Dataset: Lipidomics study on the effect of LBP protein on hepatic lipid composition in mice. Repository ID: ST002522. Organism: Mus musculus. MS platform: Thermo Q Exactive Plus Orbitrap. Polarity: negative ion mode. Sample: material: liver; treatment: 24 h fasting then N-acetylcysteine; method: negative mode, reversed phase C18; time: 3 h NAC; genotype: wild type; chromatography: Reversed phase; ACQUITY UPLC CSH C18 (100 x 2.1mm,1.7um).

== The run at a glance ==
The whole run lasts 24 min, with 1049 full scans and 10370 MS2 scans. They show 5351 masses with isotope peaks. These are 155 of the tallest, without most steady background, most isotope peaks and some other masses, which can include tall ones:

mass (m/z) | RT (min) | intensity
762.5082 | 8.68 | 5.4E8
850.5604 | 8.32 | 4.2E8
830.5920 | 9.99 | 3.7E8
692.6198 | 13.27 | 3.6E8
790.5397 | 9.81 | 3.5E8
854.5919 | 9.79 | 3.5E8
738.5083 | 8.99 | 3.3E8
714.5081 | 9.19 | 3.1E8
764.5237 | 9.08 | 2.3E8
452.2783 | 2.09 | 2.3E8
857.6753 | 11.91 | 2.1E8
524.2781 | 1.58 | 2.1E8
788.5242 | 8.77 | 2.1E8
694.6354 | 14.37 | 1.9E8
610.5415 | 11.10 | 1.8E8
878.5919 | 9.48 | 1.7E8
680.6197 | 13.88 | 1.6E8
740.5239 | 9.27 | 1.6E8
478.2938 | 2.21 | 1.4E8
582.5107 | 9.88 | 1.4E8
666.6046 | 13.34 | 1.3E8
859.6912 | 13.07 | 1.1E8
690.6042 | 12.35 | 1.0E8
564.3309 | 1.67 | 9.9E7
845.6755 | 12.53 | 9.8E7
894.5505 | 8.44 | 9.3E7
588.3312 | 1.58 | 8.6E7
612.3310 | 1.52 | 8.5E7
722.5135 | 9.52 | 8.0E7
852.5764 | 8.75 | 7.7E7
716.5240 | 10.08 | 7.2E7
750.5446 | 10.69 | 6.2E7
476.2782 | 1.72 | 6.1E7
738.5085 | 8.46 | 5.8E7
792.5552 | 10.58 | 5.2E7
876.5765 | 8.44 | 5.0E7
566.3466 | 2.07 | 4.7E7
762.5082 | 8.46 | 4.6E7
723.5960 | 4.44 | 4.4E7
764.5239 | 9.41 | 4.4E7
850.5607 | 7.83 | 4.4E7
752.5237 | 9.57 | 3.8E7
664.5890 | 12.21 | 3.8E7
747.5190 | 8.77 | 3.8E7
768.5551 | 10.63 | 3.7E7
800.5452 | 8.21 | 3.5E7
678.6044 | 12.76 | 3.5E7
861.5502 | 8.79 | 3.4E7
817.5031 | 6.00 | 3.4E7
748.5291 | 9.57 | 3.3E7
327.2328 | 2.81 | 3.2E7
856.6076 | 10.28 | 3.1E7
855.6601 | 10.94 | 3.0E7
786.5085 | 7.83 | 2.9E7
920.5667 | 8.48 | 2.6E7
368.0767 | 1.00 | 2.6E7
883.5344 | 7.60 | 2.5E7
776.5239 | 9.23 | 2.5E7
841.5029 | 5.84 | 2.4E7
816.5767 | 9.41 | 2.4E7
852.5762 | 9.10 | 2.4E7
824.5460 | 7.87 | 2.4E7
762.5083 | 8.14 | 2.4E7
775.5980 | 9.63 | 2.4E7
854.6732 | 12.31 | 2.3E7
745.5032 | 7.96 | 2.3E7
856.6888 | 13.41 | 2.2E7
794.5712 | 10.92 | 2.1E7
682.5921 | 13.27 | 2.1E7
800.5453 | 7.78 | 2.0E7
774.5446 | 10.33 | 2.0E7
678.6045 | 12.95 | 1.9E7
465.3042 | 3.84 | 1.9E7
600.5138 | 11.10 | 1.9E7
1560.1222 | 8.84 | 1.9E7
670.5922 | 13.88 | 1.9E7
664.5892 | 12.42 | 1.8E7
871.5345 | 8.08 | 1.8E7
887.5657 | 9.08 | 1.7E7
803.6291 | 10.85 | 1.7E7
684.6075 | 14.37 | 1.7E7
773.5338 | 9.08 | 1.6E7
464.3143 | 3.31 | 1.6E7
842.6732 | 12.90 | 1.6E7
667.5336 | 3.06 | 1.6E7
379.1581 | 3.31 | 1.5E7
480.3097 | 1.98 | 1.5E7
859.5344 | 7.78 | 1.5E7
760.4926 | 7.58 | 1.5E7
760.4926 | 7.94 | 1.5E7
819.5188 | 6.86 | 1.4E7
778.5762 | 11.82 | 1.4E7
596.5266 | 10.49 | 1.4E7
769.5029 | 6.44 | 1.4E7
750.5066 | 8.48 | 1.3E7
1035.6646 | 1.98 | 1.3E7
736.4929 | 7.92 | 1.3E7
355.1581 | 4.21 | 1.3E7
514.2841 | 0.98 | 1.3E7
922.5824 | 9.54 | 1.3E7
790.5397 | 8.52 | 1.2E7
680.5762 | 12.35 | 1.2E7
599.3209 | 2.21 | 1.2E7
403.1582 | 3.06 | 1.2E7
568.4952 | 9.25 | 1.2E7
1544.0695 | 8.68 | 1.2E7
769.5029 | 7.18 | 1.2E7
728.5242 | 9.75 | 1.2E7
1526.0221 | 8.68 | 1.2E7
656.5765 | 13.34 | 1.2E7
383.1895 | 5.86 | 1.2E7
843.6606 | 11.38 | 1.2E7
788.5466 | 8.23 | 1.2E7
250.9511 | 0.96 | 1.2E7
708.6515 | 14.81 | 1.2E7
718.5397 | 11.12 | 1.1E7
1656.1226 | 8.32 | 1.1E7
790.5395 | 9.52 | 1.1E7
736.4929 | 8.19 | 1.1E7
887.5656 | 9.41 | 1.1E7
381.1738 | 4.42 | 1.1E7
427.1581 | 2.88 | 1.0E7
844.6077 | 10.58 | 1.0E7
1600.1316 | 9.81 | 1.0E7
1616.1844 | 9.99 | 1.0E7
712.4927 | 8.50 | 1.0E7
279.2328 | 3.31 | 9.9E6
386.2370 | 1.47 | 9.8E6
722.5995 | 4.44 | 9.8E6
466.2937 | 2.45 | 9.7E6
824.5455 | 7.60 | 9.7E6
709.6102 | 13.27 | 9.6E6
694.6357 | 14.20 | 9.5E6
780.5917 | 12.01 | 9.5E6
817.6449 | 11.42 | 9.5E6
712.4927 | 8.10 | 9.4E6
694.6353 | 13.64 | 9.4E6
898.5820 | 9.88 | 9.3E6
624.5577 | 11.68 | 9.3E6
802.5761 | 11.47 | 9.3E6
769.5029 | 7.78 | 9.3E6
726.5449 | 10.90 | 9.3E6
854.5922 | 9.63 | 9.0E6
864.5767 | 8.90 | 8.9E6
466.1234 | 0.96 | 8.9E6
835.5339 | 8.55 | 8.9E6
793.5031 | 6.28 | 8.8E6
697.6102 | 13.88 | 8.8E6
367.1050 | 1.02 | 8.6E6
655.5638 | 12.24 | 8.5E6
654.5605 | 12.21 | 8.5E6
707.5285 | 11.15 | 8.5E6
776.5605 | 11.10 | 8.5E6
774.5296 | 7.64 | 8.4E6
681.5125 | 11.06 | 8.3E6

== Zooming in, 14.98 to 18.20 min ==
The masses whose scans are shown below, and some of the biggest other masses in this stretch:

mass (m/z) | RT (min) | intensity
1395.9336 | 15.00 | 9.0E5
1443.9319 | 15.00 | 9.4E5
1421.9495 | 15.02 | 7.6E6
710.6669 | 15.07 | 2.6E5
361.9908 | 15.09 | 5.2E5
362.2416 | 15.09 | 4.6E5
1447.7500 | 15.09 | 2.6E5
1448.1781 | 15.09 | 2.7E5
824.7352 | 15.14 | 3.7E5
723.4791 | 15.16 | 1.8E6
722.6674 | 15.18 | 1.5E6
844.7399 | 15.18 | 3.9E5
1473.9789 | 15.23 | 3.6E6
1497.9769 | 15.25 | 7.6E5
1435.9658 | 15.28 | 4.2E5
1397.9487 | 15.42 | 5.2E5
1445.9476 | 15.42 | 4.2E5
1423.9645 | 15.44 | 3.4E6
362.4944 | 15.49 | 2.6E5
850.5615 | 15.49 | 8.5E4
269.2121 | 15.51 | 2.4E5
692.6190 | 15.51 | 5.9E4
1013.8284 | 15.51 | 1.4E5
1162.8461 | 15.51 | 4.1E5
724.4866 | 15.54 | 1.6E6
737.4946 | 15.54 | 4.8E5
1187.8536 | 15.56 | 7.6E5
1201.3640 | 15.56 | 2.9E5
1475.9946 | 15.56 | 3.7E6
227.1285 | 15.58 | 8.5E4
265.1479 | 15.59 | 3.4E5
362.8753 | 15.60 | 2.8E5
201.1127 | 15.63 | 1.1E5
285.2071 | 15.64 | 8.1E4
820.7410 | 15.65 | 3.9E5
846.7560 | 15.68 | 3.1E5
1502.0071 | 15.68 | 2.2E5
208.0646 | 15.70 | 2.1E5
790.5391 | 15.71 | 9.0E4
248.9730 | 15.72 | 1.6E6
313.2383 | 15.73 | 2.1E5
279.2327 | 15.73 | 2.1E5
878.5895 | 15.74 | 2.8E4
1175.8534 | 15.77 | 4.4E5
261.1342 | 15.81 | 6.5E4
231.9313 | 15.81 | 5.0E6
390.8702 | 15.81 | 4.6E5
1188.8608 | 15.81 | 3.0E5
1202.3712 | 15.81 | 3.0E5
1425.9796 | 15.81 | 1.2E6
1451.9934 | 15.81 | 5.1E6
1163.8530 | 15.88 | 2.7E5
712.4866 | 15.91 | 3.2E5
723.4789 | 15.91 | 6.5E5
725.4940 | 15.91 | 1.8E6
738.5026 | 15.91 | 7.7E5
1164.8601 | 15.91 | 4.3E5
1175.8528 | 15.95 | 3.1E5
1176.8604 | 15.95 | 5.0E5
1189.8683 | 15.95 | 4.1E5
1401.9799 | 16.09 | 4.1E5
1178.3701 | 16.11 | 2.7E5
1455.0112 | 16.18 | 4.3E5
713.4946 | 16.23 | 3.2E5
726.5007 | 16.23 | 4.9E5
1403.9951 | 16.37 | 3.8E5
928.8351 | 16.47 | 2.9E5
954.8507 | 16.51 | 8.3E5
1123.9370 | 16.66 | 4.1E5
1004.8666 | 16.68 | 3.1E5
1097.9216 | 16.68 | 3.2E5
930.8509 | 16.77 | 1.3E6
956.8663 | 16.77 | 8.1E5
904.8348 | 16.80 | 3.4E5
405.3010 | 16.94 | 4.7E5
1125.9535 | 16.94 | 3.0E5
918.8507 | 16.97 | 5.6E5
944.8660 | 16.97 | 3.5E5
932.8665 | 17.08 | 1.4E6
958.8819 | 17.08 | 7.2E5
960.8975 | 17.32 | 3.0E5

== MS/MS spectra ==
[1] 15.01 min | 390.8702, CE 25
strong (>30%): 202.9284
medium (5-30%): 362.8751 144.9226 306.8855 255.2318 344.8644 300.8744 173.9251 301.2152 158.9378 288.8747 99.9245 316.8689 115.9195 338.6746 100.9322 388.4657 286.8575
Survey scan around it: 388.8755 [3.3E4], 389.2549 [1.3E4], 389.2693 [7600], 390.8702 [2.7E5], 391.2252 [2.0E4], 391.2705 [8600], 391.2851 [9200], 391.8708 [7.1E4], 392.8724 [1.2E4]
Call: Likely inorganic or metal-containing ion.

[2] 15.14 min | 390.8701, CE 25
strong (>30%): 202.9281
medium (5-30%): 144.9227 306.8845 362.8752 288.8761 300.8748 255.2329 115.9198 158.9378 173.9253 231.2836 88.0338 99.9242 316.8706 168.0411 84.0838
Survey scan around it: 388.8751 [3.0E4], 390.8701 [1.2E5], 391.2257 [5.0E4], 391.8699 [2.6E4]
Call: Likely inorganic or metal-containing ion.

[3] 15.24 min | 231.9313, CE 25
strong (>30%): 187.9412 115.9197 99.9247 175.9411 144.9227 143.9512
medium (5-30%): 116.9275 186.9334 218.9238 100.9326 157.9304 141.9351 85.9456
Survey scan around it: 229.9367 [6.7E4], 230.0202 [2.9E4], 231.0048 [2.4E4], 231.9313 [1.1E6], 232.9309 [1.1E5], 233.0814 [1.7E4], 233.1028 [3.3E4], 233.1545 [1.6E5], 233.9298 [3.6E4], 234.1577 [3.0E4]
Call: Likely inorganic or metal-containing ion.

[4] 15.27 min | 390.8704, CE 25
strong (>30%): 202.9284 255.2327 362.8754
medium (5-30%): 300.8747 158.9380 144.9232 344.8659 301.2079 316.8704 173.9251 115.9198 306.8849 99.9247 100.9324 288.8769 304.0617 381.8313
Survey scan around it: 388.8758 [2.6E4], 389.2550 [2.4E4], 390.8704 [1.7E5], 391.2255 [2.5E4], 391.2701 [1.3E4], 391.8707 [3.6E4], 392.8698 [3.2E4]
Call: Likely inorganic or metal-containing ion.

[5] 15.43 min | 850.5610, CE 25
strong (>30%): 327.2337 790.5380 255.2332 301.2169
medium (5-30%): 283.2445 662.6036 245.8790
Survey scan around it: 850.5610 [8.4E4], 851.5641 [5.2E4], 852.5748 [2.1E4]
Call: Fragments are those of a phosphatidylcholine. Mass fits PC 16:0_22:6, C46H80NO8P, as [M+HCOO]-.
Peak assignments: 255.2332 C16H31O2-; 301.2169 C20H29O2-; 790.5380 C45H77NO8P- loss of C2H4O2

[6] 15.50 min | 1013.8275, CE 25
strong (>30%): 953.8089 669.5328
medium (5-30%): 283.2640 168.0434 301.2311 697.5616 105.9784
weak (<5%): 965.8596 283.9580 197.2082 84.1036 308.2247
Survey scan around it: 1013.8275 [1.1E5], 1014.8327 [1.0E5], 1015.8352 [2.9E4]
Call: Tentative composition C58H114N2O9P-.

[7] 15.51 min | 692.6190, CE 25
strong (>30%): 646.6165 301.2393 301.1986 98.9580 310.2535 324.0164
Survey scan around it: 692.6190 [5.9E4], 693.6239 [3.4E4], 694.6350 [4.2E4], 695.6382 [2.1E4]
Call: Tentative composition C43H82NO5-.

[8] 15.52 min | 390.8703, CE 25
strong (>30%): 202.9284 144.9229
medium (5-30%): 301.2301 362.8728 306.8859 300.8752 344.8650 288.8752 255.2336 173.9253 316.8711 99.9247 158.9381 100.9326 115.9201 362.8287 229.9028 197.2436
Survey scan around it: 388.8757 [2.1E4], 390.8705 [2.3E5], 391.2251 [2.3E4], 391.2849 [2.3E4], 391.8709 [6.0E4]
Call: Likely inorganic or metal-containing ion.

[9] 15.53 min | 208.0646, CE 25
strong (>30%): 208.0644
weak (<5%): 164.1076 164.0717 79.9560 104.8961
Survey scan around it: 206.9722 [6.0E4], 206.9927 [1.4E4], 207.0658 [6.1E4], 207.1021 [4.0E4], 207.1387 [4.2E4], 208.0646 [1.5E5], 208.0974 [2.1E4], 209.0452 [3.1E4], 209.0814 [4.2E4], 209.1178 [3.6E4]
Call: Tentative composition C7H14NO4S-. This scan alone may not settle the call.

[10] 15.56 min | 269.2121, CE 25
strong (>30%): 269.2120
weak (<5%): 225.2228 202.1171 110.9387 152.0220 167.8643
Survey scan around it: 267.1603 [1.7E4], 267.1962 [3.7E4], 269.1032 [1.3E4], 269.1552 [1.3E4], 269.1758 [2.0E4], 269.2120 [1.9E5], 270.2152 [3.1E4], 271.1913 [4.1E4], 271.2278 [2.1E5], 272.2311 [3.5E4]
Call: Tentative composition C16H29O3-.

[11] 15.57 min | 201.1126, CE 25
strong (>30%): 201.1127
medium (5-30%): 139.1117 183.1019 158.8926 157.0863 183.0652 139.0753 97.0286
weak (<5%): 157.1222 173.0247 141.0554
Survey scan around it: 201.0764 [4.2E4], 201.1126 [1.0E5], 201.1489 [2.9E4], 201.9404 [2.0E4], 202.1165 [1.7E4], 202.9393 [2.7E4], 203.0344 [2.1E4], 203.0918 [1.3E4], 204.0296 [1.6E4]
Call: Tentative composition C10H17O4-.

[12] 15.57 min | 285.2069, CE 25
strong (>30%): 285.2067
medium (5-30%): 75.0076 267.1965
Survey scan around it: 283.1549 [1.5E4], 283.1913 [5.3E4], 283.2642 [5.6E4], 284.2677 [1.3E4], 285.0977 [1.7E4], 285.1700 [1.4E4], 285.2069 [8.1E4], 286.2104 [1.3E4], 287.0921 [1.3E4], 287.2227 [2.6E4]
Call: Tentative composition C16H29O4-.

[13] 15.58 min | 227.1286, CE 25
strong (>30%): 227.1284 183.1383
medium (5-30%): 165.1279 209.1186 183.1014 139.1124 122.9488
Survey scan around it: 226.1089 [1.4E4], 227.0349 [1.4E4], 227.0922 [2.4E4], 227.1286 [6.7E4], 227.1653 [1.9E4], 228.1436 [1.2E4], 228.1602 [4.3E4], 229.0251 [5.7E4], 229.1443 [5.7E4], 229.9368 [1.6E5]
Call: A weak lead: FA 12:2;O2, C12H20O4, [M-H]-.
Peak assignments: 139.1124 C9H15O- loss of C3H4O3; 165.1279 C11H17O- loss of CH2O3; 183.1383 C11H19O2- loss of CO2; 209.1186 C12H17O3- loss of H2O; 227.1284 precursor

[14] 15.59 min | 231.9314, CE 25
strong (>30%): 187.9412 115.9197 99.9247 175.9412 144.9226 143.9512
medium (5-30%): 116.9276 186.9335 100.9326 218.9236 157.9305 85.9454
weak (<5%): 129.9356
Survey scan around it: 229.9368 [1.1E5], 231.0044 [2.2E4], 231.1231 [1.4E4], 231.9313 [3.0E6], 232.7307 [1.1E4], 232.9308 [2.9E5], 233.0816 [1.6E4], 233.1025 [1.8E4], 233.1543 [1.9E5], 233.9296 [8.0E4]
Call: Likely inorganic or metal-containing ion.

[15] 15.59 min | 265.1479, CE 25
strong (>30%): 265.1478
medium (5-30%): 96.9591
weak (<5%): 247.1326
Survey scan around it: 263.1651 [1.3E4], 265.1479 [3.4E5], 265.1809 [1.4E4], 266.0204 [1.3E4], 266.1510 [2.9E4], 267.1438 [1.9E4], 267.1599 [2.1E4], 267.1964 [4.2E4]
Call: Tentatively Dodecyl sulfate, CCCCCCCCCCCCOS(=O)(=O)O or a related isomer (C12H26O4S, [M-H]-). This scan alone may not settle the call.
Peak assignments: 96.9591 HO4S-; 265.1478 precursor

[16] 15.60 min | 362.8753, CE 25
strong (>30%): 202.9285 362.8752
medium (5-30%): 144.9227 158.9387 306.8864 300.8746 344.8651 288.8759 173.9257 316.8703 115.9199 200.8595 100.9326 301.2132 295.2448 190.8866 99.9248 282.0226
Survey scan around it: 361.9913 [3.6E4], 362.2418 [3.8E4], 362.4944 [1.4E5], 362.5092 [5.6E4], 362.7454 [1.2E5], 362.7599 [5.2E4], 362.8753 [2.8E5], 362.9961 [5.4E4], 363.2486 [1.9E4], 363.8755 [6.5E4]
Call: Likely inorganic or metal-containing ion. The spectrum may be mixed.

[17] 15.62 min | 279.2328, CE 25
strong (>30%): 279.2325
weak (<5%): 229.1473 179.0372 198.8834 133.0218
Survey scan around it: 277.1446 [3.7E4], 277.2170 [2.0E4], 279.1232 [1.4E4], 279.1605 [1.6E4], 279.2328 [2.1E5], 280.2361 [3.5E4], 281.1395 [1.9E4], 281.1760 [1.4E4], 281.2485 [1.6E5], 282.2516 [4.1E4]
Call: Tentative composition C18H31O2-. May be an in-source fragment.

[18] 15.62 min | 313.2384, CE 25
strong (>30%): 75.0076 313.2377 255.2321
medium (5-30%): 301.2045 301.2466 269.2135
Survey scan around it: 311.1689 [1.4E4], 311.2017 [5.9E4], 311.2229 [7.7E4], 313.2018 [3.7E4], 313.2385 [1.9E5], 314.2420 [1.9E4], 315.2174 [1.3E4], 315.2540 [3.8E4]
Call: Tentative composition C18H33O4-. Another ion of the same compound would help confirm this.

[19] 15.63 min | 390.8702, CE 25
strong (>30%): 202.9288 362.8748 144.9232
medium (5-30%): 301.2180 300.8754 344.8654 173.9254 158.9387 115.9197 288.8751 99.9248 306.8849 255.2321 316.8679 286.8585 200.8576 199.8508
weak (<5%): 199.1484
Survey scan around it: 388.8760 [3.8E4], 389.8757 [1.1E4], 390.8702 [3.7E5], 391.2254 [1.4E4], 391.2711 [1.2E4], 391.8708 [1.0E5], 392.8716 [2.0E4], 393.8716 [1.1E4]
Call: Likely inorganic or metal-containing ion.

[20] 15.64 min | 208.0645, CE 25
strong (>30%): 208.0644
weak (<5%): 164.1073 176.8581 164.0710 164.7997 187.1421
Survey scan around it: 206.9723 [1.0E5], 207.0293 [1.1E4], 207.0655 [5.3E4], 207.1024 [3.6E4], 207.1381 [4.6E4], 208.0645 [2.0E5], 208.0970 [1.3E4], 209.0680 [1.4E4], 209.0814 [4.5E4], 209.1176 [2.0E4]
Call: Tentative composition C7H14NO4S-. This scan alone may not settle the call.

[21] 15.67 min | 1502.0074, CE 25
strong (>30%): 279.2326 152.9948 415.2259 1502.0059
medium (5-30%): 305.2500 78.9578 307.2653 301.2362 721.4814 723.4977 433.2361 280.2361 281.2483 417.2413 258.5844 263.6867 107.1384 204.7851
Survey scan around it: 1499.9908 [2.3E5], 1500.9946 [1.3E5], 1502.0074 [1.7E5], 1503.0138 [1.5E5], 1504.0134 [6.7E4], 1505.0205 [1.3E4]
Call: A weak lead: CL 76:10, C85H146O17P2, [M-H]-. What was isolated is the M+2 isotope of that ion.

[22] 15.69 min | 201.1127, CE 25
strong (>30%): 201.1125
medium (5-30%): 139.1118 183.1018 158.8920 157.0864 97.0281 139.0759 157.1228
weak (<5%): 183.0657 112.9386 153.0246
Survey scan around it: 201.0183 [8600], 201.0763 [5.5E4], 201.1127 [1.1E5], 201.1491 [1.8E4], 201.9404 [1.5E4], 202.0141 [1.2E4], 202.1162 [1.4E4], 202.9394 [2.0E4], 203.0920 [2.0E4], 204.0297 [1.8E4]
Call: Tentative composition C10H17O4-.
Peak assignments: 139.0759 C8H11O2- loss of C2H6O2; 139.1118 C9H15O- loss of CH2O3; 157.0864 C8H13O3- loss of C2H4O; 157.1228 C9H17O2- loss of CO2; 183.1018 C10H15O3- loss of H2O; 201.1125 precursor

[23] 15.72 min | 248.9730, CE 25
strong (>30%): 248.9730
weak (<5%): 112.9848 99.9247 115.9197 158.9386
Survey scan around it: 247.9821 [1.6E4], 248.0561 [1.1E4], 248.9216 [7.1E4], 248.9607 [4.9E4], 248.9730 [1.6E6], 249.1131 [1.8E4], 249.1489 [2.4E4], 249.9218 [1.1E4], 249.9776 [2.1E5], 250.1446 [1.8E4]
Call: Likely inorganic or metal-containing ion.

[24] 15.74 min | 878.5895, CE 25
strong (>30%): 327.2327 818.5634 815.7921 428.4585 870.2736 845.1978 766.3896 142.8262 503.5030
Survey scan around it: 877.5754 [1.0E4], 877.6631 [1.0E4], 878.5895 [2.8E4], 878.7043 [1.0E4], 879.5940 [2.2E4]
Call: Composition C49H85NO10P-; not identified further. This scan alone may not settle the call.

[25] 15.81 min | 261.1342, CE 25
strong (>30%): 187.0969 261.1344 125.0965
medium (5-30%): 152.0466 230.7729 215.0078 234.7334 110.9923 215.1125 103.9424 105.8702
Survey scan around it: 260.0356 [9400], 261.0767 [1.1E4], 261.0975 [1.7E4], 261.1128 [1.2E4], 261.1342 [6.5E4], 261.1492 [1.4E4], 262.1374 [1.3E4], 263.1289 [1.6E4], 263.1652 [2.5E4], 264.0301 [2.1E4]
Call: Tentative composition C12H21O6-.
Peak assignments: 125.0965 C8H13O-; 187.0969 C9H15O4- loss of C3H6O2; 261.1344 precursor

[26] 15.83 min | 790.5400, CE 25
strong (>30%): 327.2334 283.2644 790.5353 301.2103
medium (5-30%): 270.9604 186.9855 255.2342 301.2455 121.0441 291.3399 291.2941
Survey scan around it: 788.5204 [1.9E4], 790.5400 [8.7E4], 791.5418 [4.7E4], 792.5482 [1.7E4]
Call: Likely formula C45H78NO8P ([M-H]-, ion C45H77NO8P-).
Peak assignments: 283.2644 C18H35O2-; 327.2334 C22H31O2-; 790.5353 precursor

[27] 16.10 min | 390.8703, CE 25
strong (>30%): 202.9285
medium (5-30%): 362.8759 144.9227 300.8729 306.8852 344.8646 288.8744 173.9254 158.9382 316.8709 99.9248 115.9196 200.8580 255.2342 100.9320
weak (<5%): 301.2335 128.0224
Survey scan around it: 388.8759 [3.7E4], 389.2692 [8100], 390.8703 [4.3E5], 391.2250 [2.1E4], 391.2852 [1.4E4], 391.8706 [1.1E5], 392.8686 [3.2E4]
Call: Likely inorganic or metal-containing ion.

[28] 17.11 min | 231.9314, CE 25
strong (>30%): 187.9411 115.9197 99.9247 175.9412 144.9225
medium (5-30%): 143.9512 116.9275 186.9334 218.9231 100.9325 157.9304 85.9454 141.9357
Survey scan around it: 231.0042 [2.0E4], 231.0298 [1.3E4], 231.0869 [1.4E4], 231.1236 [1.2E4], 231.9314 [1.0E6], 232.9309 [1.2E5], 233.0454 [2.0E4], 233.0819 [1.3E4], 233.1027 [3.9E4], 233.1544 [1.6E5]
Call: Likely inorganic or metal-containing ion.

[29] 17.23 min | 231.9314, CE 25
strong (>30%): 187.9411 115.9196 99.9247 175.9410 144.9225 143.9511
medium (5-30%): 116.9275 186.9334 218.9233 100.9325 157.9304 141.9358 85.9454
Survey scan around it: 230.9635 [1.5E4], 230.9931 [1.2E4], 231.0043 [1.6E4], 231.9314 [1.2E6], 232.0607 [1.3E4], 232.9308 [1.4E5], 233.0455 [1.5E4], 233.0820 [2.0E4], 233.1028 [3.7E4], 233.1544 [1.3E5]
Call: Likely inorganic or metal-containing ion.

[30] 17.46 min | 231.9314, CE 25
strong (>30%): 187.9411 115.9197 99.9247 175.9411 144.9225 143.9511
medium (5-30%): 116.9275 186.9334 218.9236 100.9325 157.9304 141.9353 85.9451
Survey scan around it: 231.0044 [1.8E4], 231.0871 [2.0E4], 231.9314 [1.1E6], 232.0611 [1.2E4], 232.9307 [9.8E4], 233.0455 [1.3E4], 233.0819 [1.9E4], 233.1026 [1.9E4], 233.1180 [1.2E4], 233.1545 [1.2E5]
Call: Likely inorganic or metal-containing ion.

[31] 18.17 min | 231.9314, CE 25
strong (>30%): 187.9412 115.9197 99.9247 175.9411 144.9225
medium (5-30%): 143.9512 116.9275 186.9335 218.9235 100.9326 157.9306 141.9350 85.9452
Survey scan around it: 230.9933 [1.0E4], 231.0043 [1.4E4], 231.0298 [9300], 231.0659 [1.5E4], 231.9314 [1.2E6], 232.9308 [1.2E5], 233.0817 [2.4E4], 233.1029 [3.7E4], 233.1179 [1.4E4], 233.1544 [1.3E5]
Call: Likely inorganic or metal-containing ion.

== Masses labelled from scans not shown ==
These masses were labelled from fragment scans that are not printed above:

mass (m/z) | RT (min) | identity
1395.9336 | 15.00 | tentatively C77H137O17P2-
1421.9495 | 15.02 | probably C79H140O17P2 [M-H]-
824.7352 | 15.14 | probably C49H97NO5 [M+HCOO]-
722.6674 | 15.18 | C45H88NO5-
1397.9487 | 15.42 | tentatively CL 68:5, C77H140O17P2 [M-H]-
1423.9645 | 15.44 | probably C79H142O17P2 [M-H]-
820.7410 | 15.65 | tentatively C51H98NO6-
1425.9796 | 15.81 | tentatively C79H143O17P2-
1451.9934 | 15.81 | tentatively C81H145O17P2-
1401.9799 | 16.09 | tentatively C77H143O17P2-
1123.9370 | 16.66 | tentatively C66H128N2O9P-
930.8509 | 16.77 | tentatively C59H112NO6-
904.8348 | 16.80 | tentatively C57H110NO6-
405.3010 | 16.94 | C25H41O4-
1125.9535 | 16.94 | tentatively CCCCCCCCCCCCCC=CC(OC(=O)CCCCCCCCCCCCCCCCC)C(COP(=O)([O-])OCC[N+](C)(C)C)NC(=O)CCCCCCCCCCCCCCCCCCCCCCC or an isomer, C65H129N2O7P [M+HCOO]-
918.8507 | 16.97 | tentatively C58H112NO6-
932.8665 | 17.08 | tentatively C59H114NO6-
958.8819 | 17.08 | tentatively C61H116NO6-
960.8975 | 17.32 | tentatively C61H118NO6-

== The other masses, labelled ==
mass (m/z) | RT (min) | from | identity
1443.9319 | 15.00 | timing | probably [M+Na-2H]- of the molecule that gives 1421.9495 (C79H140O17P2)
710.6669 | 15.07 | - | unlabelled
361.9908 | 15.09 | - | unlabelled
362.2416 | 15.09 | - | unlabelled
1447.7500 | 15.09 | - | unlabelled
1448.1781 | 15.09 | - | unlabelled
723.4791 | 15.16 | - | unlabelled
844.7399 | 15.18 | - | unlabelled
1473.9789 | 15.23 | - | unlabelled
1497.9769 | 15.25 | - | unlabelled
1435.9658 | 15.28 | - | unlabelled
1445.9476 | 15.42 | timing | probably [M+Na-2H]- of the molecule that gives 1423.9645 (C79H142O17P2)
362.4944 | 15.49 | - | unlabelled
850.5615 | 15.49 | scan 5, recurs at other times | PC 16:0_22:6, C46H80NO8P [M+HCOO]- (perhaps background, or a peak's tail)
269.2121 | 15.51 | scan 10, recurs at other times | tentatively C16H29O3- (perhaps background, or a peak's tail)
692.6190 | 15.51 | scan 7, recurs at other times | tentatively C43H82NO5- (perhaps background, or a peak's tail)
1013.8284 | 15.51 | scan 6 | tentatively C58H114N2O9P-
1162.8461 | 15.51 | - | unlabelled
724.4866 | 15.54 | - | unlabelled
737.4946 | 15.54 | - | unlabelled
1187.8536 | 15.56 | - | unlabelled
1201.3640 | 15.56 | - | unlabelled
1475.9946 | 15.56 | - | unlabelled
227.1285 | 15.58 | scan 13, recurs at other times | tentatively FA 12:2;O2, C12H20O4 [M-H]- (perhaps background, or a peak's tail)
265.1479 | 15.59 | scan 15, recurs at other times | tentatively Dodecyl sulfate or an isomer, C12H26O4S [M-H]-, usually a lab contaminant (perhaps background, or a peak's tail)
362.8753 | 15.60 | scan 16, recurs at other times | probably an inorganic or metal-containing ion (perhaps background, or a peak's tail)
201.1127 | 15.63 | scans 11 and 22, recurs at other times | tentatively C10H17O4- (perhaps background, or a peak's tail)
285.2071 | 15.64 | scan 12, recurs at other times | tentatively C16H29O4- (perhaps background, or a peak's tail)
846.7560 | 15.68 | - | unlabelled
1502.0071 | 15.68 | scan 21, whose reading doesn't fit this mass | unlabelled
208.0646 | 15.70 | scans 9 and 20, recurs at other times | tentatively C7H14NO4S- (perhaps background, or a peak's tail)
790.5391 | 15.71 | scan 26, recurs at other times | probably C45H78NO8P [M-H]- (perhaps background, or a peak's tail)
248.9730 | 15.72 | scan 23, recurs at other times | probably an inorganic or metal-containing ion (perhaps background, or a peak's tail)
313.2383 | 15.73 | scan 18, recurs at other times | tentatively C18H33O4- (perhaps background, or a peak's tail)
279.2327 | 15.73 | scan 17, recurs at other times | tentatively C18H31O2- (perhaps background, or a peak's tail)
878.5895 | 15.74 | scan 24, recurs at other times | probably C49H85NO10P- (perhaps background, or a peak's tail)
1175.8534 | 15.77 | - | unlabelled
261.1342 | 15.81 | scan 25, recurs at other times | tentatively C12H21O6- (perhaps background, or a peak's tail)
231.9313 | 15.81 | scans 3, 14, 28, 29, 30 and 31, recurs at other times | probably an inorganic or metal-containing ion (perhaps background, or a peak's tail)
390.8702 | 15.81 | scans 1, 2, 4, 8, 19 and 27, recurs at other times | probably an inorganic or metal-containing ion (perhaps background, or a peak's tail)
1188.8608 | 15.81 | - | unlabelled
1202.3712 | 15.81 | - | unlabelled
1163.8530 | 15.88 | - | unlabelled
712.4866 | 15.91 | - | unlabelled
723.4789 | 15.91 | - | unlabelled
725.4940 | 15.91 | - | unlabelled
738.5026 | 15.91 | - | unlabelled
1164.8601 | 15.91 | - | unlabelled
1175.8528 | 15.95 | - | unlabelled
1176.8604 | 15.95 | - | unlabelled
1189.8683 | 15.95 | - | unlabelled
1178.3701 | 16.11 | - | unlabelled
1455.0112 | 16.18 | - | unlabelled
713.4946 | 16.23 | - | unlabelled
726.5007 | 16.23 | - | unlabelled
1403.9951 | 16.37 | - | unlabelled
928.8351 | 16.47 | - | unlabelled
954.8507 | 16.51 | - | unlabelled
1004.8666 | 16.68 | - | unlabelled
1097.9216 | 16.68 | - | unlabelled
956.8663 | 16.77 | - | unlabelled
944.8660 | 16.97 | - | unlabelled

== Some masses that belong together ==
- At 15.02 min, 2 masses probably come from one molecule, C79H140O17P2: 1421.9495 [M-H]- and 1443.9319 [M+Na-2H]-.
- At 15.44 min, 2 masses probably come from one molecule, C79H142O17P2: 1423.9645 [M-H]- and 1445.9476 [M+Na-2H]-.